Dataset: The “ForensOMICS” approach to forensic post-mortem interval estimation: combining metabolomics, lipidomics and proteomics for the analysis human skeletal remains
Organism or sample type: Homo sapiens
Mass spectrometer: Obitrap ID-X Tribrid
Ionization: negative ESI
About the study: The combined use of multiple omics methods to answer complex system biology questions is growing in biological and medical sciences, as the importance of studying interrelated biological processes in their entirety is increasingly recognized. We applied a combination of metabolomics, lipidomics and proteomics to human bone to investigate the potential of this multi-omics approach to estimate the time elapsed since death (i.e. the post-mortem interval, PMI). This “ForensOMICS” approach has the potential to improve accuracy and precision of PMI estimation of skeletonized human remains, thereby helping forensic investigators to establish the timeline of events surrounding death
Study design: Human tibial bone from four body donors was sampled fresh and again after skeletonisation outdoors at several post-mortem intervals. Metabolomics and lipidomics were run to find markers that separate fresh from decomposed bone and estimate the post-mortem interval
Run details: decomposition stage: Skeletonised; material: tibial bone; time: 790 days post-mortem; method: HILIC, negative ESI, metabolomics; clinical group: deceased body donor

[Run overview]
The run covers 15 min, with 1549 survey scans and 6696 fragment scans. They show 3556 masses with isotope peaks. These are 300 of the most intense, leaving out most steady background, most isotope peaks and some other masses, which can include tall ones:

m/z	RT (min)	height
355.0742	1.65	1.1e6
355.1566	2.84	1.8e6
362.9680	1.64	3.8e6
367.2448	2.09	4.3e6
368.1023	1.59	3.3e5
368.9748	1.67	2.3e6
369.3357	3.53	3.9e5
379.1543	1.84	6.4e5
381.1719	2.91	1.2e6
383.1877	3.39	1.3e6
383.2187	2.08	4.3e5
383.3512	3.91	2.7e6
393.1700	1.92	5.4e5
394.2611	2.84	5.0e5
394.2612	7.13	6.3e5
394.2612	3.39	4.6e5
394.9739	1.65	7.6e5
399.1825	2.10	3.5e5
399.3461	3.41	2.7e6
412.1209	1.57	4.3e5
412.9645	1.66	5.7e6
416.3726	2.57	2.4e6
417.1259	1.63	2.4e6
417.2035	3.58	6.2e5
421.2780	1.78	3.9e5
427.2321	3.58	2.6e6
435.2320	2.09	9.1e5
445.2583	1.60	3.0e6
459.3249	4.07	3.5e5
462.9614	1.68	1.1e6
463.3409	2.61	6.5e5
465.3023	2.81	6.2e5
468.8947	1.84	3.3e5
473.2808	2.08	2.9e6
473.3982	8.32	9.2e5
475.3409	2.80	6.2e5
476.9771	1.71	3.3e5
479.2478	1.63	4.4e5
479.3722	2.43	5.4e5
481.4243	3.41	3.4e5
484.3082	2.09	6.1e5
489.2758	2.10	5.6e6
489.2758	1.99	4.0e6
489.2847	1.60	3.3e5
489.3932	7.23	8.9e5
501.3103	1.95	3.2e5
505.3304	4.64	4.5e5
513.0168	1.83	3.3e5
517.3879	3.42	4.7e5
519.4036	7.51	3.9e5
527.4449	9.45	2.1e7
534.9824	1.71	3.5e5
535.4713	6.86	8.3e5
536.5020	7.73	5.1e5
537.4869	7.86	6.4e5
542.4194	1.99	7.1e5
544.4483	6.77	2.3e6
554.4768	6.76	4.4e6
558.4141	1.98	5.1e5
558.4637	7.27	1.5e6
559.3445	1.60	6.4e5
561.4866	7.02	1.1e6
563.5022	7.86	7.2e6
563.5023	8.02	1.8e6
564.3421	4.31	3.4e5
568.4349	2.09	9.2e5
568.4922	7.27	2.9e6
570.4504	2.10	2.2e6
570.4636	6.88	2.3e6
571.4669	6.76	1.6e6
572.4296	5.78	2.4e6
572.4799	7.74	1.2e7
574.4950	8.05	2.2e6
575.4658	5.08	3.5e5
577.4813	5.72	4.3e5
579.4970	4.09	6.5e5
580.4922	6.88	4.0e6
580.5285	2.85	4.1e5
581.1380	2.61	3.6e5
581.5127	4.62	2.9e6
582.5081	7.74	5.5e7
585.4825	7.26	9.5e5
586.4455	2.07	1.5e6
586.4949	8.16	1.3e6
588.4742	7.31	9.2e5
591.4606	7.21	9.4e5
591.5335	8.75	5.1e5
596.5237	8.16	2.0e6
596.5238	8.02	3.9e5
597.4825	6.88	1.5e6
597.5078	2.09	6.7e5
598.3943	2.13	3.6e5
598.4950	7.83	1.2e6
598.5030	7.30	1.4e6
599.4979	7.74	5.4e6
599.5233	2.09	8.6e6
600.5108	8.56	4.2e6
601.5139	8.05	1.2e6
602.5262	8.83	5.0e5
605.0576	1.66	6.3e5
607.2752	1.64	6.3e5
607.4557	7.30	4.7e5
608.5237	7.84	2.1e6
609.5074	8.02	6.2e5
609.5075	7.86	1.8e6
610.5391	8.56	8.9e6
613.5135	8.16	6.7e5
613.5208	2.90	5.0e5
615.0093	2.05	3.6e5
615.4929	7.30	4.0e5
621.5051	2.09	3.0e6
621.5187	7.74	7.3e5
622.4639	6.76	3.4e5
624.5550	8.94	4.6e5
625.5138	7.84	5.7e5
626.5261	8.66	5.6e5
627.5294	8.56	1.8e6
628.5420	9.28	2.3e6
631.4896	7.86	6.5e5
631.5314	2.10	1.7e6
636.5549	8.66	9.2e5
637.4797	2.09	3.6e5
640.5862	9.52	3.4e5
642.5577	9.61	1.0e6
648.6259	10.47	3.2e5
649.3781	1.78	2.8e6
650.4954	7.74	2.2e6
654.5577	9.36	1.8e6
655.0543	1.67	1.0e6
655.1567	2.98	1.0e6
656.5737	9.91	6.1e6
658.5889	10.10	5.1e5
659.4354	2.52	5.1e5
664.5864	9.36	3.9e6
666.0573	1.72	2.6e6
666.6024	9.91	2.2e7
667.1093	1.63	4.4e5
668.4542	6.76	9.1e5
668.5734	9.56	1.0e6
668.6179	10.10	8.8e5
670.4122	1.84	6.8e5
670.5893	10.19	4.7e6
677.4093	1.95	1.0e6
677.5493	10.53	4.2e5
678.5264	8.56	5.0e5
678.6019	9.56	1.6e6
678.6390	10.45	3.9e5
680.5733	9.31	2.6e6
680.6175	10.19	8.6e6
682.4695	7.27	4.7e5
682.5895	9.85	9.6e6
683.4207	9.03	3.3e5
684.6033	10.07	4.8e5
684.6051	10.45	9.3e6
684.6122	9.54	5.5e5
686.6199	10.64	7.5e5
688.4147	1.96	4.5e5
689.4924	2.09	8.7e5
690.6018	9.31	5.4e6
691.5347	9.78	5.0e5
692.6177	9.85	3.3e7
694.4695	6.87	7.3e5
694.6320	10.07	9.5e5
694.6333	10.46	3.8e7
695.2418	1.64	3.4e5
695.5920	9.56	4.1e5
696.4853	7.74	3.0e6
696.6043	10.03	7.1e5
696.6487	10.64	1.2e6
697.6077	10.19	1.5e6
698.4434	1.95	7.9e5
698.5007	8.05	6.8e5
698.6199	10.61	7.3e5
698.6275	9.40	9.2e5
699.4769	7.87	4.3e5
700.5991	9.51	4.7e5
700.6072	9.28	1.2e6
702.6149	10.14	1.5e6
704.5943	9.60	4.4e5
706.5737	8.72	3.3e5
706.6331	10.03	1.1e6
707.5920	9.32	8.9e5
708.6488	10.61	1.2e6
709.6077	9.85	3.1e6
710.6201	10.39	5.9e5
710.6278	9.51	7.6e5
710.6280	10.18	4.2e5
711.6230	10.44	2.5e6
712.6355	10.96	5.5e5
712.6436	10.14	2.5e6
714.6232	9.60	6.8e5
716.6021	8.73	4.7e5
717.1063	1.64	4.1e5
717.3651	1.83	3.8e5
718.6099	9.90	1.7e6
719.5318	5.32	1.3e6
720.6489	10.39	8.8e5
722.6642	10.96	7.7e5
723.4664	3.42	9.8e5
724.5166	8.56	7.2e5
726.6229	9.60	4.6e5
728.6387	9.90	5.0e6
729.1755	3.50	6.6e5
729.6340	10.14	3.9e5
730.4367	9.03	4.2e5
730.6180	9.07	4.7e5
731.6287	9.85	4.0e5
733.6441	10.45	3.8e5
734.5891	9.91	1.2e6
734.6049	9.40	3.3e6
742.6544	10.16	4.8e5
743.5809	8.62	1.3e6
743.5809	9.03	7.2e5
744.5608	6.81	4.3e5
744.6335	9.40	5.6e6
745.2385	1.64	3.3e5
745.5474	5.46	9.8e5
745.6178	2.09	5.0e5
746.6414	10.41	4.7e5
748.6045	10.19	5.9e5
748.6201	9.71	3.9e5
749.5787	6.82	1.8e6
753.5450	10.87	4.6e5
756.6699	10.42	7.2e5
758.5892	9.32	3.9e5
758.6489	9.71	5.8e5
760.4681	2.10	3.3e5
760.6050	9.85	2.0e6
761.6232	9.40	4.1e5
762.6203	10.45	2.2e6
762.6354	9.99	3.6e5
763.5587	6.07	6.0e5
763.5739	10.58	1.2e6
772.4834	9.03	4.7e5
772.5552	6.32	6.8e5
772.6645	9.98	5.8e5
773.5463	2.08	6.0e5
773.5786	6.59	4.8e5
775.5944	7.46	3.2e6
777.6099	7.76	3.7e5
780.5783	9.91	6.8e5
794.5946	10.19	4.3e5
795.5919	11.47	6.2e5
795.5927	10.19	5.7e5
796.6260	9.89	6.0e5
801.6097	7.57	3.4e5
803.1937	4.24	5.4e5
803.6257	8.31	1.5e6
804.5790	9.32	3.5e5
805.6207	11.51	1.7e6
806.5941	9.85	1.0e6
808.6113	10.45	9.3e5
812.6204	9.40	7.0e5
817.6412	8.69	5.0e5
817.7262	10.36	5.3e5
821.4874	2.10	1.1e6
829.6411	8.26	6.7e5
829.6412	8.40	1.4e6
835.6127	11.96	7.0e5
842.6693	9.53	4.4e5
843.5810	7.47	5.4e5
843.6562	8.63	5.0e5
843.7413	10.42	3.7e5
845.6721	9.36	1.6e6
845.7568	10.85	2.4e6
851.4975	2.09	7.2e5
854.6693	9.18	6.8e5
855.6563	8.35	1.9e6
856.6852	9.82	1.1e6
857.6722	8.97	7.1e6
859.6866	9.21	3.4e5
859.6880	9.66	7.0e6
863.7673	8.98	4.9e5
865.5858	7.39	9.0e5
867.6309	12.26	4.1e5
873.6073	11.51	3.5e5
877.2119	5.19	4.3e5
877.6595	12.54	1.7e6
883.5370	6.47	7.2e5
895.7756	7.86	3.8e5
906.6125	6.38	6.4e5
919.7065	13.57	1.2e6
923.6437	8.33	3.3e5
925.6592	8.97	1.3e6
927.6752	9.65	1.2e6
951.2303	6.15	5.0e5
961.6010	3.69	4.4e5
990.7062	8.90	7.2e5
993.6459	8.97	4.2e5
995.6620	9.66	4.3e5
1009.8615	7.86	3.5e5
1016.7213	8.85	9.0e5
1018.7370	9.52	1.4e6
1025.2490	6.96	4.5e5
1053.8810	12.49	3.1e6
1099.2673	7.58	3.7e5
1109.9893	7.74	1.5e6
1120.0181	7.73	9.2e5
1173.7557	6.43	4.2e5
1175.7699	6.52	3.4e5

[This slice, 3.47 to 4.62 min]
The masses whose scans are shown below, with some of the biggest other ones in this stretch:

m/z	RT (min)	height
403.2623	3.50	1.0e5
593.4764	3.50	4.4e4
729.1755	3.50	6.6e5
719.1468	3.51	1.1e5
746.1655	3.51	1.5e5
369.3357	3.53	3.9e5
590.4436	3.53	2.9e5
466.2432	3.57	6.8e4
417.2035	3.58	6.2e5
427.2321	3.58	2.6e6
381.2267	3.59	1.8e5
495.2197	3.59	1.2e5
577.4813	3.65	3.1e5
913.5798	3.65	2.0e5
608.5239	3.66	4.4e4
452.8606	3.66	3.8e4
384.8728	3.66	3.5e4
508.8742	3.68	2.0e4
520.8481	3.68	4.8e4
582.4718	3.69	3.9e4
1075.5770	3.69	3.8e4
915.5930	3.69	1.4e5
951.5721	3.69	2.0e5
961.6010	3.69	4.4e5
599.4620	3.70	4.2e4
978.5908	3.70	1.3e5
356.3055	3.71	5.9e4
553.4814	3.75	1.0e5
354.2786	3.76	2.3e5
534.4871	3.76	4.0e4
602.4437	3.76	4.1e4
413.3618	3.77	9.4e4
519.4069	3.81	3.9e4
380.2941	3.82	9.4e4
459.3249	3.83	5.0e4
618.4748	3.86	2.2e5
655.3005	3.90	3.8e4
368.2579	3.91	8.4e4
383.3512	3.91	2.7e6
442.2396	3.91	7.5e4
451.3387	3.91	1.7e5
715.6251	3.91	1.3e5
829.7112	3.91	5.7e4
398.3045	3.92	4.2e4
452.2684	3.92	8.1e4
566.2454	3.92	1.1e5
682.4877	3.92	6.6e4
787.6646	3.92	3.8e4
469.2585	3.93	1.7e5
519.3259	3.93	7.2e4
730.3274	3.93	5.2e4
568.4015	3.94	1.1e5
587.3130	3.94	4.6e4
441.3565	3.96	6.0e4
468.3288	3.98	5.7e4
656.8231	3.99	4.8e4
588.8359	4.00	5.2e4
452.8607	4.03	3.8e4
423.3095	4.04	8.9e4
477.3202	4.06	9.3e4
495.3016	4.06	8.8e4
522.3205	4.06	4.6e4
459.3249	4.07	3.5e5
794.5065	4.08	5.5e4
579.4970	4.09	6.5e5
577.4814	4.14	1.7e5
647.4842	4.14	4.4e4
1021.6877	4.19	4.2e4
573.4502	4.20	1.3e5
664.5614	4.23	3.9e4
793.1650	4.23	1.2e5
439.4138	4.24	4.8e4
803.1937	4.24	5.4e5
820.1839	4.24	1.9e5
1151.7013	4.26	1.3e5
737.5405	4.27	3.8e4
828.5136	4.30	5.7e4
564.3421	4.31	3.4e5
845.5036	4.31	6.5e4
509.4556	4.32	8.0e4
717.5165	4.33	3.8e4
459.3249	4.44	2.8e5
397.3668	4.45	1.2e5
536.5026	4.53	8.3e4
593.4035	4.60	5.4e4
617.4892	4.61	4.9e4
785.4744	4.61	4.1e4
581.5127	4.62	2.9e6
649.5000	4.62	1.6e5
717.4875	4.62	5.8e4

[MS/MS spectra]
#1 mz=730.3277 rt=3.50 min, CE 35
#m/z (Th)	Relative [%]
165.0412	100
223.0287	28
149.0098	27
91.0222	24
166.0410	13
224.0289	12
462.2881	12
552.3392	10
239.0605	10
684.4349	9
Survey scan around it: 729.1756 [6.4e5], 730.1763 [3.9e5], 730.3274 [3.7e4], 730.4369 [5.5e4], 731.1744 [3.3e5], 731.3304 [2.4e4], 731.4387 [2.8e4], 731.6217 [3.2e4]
Candidate ion formulas, none certain: C41H52N3O5S2-, score 0.12. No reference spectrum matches. The spectrum may be mixed.

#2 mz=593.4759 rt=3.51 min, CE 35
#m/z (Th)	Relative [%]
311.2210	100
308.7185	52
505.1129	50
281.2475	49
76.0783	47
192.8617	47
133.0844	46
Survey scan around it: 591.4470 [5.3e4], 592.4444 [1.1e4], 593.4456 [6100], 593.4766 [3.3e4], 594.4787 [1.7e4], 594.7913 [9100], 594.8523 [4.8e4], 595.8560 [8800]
Ion formula C36H65O6-; adduct and structure open. A better scan would help confirm this. Much of the strong signal is not assigned to this ion.

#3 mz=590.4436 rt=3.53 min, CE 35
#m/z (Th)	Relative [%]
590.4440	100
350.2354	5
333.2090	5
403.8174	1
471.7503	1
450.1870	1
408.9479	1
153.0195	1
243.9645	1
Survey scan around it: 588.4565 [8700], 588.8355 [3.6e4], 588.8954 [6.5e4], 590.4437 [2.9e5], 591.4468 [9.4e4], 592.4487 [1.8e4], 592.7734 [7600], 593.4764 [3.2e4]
Tentative composition C32H64NO6S-. Confidence 0.65.
Chance of each structure for C32H65NO6S [M-H]-:
- CC(C)CCCCCCCCCCCC(O)C(CS(=O)(=O)O)NC(=O)C(O)CCCCCCCCCCC(C)C: 0.39
- CCCCCCCCCCCCCCC(O)C(CS(=O)(=O)O)NC(=O)C(O)CCCCCCCCCCCCC: 0.07
- none of these: 0.54
Annotated peaks:
- 590.4440: precursor
- 350.2354: C17H36NO4S-
- 333.2090: C17H33O4S-
- 153.0195: C7H5O4-

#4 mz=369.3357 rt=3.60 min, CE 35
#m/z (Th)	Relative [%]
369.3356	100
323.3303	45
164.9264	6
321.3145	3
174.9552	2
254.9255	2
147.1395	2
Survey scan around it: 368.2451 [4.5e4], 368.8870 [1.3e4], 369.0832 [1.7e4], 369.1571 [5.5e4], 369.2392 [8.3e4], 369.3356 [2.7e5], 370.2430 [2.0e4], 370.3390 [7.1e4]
Ion formula C23H45O3-; adduct and structure open. Confidence 1.00.
Annotated peaks:
- 369.3356: precursor
- 323.3303: C22H43O-
- 321.3145: C22H41O-

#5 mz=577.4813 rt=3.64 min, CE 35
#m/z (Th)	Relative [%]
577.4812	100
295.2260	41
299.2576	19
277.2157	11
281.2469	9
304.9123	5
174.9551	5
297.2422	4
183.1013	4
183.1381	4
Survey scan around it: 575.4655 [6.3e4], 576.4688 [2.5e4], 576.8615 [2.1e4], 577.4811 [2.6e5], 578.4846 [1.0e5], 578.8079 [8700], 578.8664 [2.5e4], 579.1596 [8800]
Ion formula C36H65O5-; adduct and structure open. Confidence 0.97. Class: Fatty Acyls.
Annotated peaks:
- 577.4812: precursor
- 299.2576: C18H35O3-
- 297.2422: C18H33O3-
- 295.2260: C18H31O3-
- 281.2469: C18H33O2-
- 277.2157: C18H29O2-
- 183.1381: C11H19O2-
- 183.1013: C10H15O3-

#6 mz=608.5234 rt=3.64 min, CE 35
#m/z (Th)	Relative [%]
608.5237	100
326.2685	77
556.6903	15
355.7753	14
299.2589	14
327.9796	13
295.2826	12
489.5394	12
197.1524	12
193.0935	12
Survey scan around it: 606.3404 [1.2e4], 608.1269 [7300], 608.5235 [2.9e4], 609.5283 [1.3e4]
Candidate ion formulas, none certain: C37H70NO5-, score 0.63. Under C37H70NO5-: fragment formulas: 489.5394 C35H69-, 326.2685 C19H36NO3-, 299.2589 C18H35O3-, 197.1524 C12H21O2-. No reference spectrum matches.

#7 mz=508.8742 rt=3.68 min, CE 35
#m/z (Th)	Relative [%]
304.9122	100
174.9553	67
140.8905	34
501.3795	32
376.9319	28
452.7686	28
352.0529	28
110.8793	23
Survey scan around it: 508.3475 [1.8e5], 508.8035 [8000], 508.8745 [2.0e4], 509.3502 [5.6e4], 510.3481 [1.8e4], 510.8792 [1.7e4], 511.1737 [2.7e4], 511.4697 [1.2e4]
Reads as inorganic or metal-containing ion. Confidence 0.65. The spectrum may be mixed.

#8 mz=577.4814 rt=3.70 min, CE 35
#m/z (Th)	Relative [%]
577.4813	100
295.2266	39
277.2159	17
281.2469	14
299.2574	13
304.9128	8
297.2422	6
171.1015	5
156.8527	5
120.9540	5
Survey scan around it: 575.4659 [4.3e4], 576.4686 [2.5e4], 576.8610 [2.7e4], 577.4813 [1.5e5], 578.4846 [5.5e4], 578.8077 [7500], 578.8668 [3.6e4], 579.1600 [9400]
Ion formula C36H65O5-; adduct and structure open. Confidence 0.97. Class: Fatty Acyls.
Annotated peaks:
- 577.4813: precursor
- 299.2574: C18H35O3-
- 297.2422: C18H33O3-
- 295.2266: C18H31O3-
- 281.2469: C18H33O2-
- 277.2159: C18H29O2-
- 171.1015: C9H15O3-

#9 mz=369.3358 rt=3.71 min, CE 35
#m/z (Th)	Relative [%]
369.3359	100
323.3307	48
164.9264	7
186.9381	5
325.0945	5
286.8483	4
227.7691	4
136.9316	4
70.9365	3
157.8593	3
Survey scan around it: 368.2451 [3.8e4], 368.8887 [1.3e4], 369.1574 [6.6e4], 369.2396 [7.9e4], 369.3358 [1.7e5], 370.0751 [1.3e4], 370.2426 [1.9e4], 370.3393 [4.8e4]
Ion formula C23H45O3-; adduct and structure open. Confidence 0.92.
Annotated peaks:
- 369.3359: precursor
- 323.3307: C22H43O-

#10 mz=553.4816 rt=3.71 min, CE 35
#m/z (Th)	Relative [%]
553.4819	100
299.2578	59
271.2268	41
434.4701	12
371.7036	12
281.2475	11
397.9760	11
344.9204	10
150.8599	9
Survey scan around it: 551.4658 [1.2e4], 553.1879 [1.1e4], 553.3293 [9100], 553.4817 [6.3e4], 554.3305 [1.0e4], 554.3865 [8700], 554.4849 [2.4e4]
[M-H]- of C34H66O5; a weak lead is 11-(11-hydroxyhexadecanoyloxy)octadecanoic acid, CCCCCCCC(CCCCCCCCCC(=O)O)OC(=O)CCCCCCCCCC(O)CCCCC or something close to it. Confidence 0.63.
Annotated peaks:
- 553.4819: precursor
- 299.2578: C18H35O3-
- 281.2475: C18H33O2-
- 271.2268: C16H31O3-

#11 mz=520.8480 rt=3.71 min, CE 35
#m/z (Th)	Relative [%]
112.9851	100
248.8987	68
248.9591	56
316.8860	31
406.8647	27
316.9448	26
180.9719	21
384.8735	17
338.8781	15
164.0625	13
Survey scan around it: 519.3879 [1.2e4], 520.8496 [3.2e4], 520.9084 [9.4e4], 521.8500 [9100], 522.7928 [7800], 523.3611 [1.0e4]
Reads as inorganic or metal-containing ion. Confidence 0.80. The spectrum may be mixed.

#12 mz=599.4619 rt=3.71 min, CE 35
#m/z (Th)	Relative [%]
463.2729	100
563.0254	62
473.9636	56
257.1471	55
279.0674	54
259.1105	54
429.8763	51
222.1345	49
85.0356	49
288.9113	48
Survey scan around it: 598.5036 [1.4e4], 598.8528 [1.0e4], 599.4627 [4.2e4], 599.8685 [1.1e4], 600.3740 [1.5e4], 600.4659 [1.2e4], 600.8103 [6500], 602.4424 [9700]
Ion formula C36H64NaO5-; adduct and structure open. Another ion of the same compound would help confirm this. Much of the strong signal is not assigned to this ion.

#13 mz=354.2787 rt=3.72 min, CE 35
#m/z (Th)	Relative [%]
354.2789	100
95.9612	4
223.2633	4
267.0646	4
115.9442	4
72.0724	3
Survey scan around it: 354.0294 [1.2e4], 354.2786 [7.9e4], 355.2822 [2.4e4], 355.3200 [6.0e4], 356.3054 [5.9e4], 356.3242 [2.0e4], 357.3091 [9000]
Ion formula C24H36NO-; adduct and structure open. A better scan would help confirm this.

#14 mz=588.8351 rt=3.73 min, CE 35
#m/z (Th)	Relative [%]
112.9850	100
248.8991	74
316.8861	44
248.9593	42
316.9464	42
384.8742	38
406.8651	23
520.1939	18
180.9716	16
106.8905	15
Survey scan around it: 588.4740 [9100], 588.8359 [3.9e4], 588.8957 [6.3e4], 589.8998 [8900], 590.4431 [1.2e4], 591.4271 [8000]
Reads as inorganic or metal-containing ion. Confidence 0.80. The spectrum may be mixed.

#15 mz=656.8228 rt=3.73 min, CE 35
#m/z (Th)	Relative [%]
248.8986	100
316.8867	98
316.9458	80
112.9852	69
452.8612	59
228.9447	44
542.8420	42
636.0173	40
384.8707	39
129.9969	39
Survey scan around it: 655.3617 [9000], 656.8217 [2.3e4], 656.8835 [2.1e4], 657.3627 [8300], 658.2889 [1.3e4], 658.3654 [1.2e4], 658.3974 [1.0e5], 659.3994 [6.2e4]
Reads as inorganic or metal-containing ion. Confidence 0.65. The spectrum may be mixed.

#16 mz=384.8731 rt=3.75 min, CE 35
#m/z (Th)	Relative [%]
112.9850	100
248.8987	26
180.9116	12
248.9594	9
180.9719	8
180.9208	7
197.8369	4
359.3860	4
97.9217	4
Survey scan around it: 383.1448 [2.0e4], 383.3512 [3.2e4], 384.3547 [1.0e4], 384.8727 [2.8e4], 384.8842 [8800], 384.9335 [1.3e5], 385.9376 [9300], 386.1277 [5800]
Reads as inorganic or metal-containing ion. Confidence 0.80. The spectrum may be mixed.

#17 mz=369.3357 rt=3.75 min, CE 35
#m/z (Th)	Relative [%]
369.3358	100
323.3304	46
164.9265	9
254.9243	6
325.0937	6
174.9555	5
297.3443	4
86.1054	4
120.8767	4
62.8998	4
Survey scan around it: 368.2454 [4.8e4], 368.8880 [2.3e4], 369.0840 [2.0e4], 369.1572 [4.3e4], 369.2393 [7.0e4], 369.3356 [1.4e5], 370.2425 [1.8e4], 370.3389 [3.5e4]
Tentative composition C23H45O3-. Confidence 0.72. The spectrum may be mixed.
Annotated peaks:
- 369.3358: precursor
- 323.3304: C22H43O-

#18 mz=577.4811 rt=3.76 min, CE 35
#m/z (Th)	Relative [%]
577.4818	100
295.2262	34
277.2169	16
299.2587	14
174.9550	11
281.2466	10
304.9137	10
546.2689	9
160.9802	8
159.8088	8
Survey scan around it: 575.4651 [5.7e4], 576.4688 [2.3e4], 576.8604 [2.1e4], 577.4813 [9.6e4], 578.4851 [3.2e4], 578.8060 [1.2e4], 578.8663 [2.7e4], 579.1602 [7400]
Tentative composition C36H65O5-. Confidence 0.59.
Annotated peaks:
- 577.4818: precursor
- 299.2587: C18H35O3-
- 295.2262: C18H31O3-
- 281.2466: C18H33O2-
- 277.2169: C18H29O2-

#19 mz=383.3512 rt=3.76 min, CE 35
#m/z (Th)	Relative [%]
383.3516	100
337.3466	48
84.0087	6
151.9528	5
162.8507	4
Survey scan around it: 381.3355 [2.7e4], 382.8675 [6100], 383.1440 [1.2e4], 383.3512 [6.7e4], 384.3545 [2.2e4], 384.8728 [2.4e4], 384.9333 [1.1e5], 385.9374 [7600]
Tentative composition C24H47O3-. Confidence 0.89.
Annotated peaks:
- 383.3516: precursor
- 337.3466: C23H45O-

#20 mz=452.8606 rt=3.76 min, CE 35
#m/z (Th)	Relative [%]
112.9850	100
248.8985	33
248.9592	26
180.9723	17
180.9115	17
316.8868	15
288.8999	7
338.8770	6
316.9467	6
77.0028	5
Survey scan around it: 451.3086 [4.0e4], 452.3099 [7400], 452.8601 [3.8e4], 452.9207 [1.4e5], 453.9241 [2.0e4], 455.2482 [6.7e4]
Reads as inorganic or metal-containing ion. Confidence 0.80. The spectrum may be mixed.

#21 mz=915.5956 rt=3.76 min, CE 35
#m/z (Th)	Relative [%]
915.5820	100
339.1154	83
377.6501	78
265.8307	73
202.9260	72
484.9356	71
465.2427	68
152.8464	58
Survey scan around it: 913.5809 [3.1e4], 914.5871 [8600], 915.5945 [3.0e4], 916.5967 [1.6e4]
Tentative composition C56H83O10-. Another ion of the same compound would help confirm this. Much of the strong signal is not assigned to this ion.

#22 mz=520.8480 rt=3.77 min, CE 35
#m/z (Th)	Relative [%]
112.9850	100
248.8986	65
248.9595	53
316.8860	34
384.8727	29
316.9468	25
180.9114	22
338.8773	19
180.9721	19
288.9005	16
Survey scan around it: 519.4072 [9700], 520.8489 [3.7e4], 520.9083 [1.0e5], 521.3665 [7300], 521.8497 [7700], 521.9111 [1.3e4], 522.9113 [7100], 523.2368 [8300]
Reads as inorganic or metal-containing ion. Confidence 0.80. The spectrum may be mixed.

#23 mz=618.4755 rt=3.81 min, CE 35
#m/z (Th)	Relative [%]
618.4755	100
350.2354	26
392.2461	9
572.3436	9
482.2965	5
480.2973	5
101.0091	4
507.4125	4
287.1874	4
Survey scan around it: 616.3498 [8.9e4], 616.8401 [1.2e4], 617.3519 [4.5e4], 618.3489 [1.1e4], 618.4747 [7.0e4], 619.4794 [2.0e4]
Ion C34H68NO6S-, likely [M-H]- of C34H69NO6S; structure open. Confidence 0.94.
Chance of each structure for C34H69NO6S [M-H]-:
- Sulfobacin A, CC(C)CCCCCCCCCCCC(O)CC(=O)NC(CS(=O)(=O)O)C(O)CCCCCCCCCCCC(C)C: 0.39
- none of these: 0.61
Annotated peaks:
- 618.4755: precursor
- 392.2461: C19H38NO5S-
- 350.2354: C17H36NO4S-

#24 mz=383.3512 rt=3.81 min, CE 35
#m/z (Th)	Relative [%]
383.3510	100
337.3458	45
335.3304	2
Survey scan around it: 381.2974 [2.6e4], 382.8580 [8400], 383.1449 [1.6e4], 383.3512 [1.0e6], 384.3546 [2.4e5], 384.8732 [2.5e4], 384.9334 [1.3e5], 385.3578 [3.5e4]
Ion formula C24H47O3-; adduct and structure open. Confidence 1.00. Class: Fatty Acyls.
Annotated peaks:
- 383.3510: precursor
- 337.3458: C23H45O-
- 335.3304: C23H43O-

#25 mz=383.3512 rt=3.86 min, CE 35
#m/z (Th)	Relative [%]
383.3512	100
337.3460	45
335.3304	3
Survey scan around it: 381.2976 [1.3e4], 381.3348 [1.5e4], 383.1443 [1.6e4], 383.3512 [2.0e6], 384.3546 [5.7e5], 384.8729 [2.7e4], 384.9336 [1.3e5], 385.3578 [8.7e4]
Ion formula C24H47O3-; adduct and structure open. Confidence 1.00. Class: Fatty Acyls.
Annotated peaks:
- 383.3512: precursor
- 337.3460: C23H45O-
- 335.3304: C23H43O-

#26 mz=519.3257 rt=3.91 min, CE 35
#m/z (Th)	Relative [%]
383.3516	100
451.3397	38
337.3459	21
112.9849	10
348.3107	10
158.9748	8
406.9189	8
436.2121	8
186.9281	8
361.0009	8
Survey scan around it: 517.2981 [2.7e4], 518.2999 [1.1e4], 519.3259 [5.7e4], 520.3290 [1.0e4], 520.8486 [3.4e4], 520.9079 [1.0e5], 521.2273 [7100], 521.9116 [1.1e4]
Candidate ion formulas, none certain: C25H47N2O9-, score 0.14. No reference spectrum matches.

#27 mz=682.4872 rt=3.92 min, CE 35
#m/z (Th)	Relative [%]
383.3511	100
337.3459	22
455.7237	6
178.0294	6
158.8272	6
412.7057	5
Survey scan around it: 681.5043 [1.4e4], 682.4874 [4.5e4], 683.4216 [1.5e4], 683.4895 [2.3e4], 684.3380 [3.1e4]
Candidate ion formulas, none certain: C38H68NO9-, score 0.38. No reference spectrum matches.

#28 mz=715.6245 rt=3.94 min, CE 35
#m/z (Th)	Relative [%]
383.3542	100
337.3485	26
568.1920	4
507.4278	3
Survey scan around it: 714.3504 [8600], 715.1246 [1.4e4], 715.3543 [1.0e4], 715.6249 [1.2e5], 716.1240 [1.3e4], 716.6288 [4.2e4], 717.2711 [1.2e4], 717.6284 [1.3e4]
Candidate ion formulas, none certain: C46H83O5-, score 0.75. Under C46H83O5-: assigned product ions: 383.3542 C24H47O3-, 337.3485 C23H45O-. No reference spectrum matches.

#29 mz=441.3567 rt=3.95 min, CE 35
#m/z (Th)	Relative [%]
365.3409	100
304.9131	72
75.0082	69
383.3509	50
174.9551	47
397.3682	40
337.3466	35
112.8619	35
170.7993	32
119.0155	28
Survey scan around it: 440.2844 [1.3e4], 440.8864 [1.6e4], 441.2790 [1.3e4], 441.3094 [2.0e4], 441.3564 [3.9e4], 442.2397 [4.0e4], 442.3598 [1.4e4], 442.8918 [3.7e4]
Tentative composition C26H49O5-. Confidence 0.69. The spectrum may be mixed.
Annotated peaks:
- 397.3682: C25H49O3-
- 383.3509: C24H47O3-
- 365.3409: C24H45O2-
- 337.3466: C23H45O-
- 75.0082: C2H3O3-

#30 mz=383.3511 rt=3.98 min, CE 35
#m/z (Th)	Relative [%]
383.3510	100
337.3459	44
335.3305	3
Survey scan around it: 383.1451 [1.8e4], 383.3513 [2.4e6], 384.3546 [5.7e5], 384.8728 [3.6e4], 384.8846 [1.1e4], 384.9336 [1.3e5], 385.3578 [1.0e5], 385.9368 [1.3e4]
Ion formula C24H47O3-; adduct and structure open. Confidence 1.00.
Annotated peaks:
- 383.3510: precursor
- 337.3459: C23H45O-
- 335.3305: C23H43O-

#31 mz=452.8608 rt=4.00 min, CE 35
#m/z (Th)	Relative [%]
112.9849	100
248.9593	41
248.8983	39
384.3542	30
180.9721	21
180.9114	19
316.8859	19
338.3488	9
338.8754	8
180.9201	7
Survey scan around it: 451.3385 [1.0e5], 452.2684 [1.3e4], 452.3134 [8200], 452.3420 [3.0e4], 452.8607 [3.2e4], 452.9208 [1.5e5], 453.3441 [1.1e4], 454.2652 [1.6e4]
Reads as inorganic or metal-containing ion. Confidence 0.80. The spectrum may be mixed.

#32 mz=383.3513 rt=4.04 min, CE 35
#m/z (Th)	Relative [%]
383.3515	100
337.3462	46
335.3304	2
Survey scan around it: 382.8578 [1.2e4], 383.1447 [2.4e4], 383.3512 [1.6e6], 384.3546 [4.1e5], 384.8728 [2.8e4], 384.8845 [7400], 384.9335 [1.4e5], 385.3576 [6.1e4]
Ion formula C24H47O3-; adduct and structure open. Confidence 1.00. Class: Fatty Acyls.
Annotated peaks:
- 383.3515: precursor
- 337.3462: C23H45O-
- 335.3304: C23H43O-

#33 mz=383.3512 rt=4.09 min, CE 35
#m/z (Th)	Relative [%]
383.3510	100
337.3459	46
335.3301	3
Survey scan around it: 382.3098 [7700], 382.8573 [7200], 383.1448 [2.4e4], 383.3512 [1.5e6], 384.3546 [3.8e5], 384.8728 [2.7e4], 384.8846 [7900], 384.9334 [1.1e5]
Ion formula C24H47O3-; adduct and structure open. Confidence 1.00. Class: Fatty Acyls.
Annotated peaks:
- 383.3510: precursor
- 337.3459: C23H45O-
- 335.3301: C23H43O-

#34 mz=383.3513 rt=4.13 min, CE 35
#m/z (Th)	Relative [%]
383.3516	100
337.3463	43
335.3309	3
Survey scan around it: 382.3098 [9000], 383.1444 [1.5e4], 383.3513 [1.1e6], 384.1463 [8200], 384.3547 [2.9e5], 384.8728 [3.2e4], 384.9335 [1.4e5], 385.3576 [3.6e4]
Ion formula C24H47O3-; adduct and structure open. Confidence 1.00. Class: Fatty Acyls.
Annotated peaks:
- 383.3516: precursor
- 337.3463: C23H45O-
- 335.3309: C23H43O-

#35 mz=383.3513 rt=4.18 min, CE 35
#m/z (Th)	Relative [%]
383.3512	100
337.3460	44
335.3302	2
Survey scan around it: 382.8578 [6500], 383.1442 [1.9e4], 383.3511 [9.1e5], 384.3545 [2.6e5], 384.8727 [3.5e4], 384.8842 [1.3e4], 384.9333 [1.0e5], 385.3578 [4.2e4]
Tentative composition C24H47O3-. Confidence 0.79.
Annotated peaks:
- 383.3512: precursor
- 337.3460: C23H45O-
- 335.3302: C23H43O-

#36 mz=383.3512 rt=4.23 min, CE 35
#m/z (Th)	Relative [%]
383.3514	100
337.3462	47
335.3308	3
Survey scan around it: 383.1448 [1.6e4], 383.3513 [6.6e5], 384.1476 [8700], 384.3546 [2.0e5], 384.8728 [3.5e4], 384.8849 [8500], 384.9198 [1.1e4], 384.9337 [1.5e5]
Ion formula C24H47O3-; adduct and structure open. Confidence 0.99.
Annotated peaks:
- 383.3514: precursor
- 337.3462: C23H45O-
- 335.3308: C23H43O-

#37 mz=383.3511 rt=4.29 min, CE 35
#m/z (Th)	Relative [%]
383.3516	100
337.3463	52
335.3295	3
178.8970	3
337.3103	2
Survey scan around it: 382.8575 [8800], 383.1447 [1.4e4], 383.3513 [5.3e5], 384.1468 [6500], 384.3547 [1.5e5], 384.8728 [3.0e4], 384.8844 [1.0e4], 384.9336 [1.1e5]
Tentative composition C24H47O3-. Confidence 0.79.
Annotated peaks:
- 383.3516: precursor
- 337.3463: C23H45O-
- 335.3295: C23H43O-

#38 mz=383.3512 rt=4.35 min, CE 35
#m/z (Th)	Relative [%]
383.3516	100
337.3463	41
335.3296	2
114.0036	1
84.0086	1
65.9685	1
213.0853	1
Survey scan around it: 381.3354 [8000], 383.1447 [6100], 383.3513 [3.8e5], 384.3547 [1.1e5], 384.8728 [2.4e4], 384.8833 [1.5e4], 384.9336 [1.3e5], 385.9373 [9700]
Ion formula C24H47O3-; adduct and structure open. Confidence 0.99.
Annotated peaks:
- 383.3516: precursor
- 337.3463: C23H45O-
- 335.3296: C23H43O-

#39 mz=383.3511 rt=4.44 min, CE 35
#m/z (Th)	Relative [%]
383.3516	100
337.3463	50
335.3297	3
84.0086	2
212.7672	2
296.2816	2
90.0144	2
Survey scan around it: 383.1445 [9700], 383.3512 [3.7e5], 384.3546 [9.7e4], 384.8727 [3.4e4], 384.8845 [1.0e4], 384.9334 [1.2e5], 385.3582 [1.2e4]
Ion formula C24H47O3-; adduct and structure open. Confidence 0.99.
Annotated peaks:
- 383.3516: precursor
- 337.3463: C23H45O-
- 335.3297: C23H43O-

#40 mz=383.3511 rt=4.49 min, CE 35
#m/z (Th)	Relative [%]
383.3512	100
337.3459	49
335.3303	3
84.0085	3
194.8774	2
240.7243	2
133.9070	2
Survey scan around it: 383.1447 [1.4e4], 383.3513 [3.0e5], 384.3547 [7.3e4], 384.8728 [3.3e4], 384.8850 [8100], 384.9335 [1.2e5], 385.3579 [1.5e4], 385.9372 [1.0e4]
Ion formula C24H47O3-; adduct and structure open. Confidence 0.99. Class: Fatty Acyls.
Annotated peaks:
- 383.3512: precursor
- 337.3459: C23H45O-
- 335.3303: C23H43O-

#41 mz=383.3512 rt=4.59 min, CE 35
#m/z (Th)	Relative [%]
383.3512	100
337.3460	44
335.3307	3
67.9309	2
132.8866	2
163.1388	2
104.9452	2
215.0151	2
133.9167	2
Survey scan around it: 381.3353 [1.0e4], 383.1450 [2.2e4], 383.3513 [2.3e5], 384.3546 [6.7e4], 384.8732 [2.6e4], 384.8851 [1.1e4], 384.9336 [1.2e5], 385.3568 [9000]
Ion formula C24H47O3-; adduct and structure open. Confidence 0.92.
Annotated peaks:
- 383.3512: precursor
- 337.3460: C23H45O-
- 335.3307: C23H43O-

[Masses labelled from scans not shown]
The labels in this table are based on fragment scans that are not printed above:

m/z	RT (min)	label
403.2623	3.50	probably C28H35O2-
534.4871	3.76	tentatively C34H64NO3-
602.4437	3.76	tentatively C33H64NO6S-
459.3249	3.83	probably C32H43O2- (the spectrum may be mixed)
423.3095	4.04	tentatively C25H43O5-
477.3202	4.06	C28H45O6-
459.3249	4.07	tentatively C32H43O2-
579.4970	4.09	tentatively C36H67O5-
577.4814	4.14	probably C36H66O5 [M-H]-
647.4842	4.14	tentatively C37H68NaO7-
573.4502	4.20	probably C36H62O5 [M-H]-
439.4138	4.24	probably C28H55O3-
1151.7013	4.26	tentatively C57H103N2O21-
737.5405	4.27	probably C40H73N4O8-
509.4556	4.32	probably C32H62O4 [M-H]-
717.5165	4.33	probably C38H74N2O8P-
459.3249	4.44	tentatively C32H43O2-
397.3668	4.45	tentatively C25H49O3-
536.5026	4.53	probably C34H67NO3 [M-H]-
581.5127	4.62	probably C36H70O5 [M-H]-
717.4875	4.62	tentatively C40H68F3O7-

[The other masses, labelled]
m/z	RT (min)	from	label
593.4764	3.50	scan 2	probably C36H65O6- (the spectrum may be mixed)
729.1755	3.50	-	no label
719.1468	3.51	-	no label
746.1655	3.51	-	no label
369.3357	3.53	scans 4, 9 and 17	C23H45O3-
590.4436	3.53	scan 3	tentatively C32H64NO6S-
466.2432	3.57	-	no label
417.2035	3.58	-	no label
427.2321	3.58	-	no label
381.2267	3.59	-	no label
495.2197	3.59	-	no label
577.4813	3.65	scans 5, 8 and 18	C36H65O5-
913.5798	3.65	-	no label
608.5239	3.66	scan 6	no label
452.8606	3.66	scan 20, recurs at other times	probably an inorganic or metal-containing ion (perhaps background, or a peak's tail)
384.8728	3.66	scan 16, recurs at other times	probably an inorganic or metal-containing ion (perhaps background, or a peak's tail)
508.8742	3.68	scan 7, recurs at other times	probably an inorganic or metal-containing ion (perhaps background, or a peak's tail)
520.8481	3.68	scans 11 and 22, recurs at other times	probably an inorganic or metal-containing ion (perhaps background, or a peak's tail)
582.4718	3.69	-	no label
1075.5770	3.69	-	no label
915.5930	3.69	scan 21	tentatively C56H83O10- (the spectrum may be mixed), which with 961.6010, 951.5721 and 978.5908 fits [M-H]- of C56H84O10
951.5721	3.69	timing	probably [M+Cl]- of the molecule that gives 915.5930 (tentatively C56H84O10)
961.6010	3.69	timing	probably [M+HCOO]- of the molecule that gives 915.5930 (tentatively C56H84O10)
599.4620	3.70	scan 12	probably C36H64NaO5- (the spectrum may be mixed)
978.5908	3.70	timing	probably [M+NO3]- of the molecule that gives 915.5930 (tentatively C56H84O10)
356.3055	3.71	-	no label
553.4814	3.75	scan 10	tentatively 11-(11-hydroxyhexadecanoyloxy)octadecanoic acid or an isomer, C34H66O5 [M-H]-
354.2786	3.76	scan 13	probably C24H36NO-
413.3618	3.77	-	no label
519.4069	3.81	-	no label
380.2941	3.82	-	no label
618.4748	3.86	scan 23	probably C34H69NO6S [M-H]-
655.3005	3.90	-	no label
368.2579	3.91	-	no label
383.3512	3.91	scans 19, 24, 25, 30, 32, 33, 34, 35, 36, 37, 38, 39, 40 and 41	tentatively C24H47O3-
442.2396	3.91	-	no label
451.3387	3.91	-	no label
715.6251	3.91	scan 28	no label
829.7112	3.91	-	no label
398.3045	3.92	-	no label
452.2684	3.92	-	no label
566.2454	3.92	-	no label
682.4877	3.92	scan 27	no label
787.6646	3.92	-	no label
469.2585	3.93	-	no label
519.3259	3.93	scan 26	no label
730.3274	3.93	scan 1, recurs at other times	no label (perhaps background, or a peak's tail)
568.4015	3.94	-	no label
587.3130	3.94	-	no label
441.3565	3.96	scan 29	tentatively C26H49O5- (the spectrum may be mixed)
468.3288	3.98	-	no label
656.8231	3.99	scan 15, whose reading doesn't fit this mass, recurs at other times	no label (perhaps background, or a peak's tail)
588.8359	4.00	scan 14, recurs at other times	probably an inorganic or metal-containing ion (perhaps background, or a peak's tail)
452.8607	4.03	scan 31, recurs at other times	probably an inorganic or metal-containing ion (perhaps background, or a peak's tail)
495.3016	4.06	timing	probably [M+Cl]- of the molecule that gives 459.3249 (tentatively C32H44O2)
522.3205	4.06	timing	probably [M+NO3]- of the molecule that gives 459.3249 (tentatively C32H44O2)
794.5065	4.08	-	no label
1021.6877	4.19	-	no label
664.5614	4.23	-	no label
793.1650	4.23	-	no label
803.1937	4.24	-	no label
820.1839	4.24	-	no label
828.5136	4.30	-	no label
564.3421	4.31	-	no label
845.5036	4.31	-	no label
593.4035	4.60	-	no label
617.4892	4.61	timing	probably [M+Cl]- of the molecule that gives 581.5127 (C36H70O5)
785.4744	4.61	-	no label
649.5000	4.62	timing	probably [M-H+HCOONa]- of the molecule that gives 581.5127 (C36H70O5)

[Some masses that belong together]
- At 3.69 min, 4 masses probably come from one molecule, C56H84O10: 915.5930 [M-H]-, 961.6010 [M+HCOO]-, 951.5721 [M+Cl]- and 978.5908 [M+NO3]-.
- At 4.07 min, 3 masses probably come from one molecule, C32H44O2: 459.3249 [M-H]-, 495.3016 [M+Cl]- and 522.3205 [M+NO3]-.
- At 4.62 min, 3 masses probably come from one molecule, C36H70O5: 581.5127 [M-H]-, 617.4892 [M+Cl]- and 649.5000 [M-H+HCOONa]-.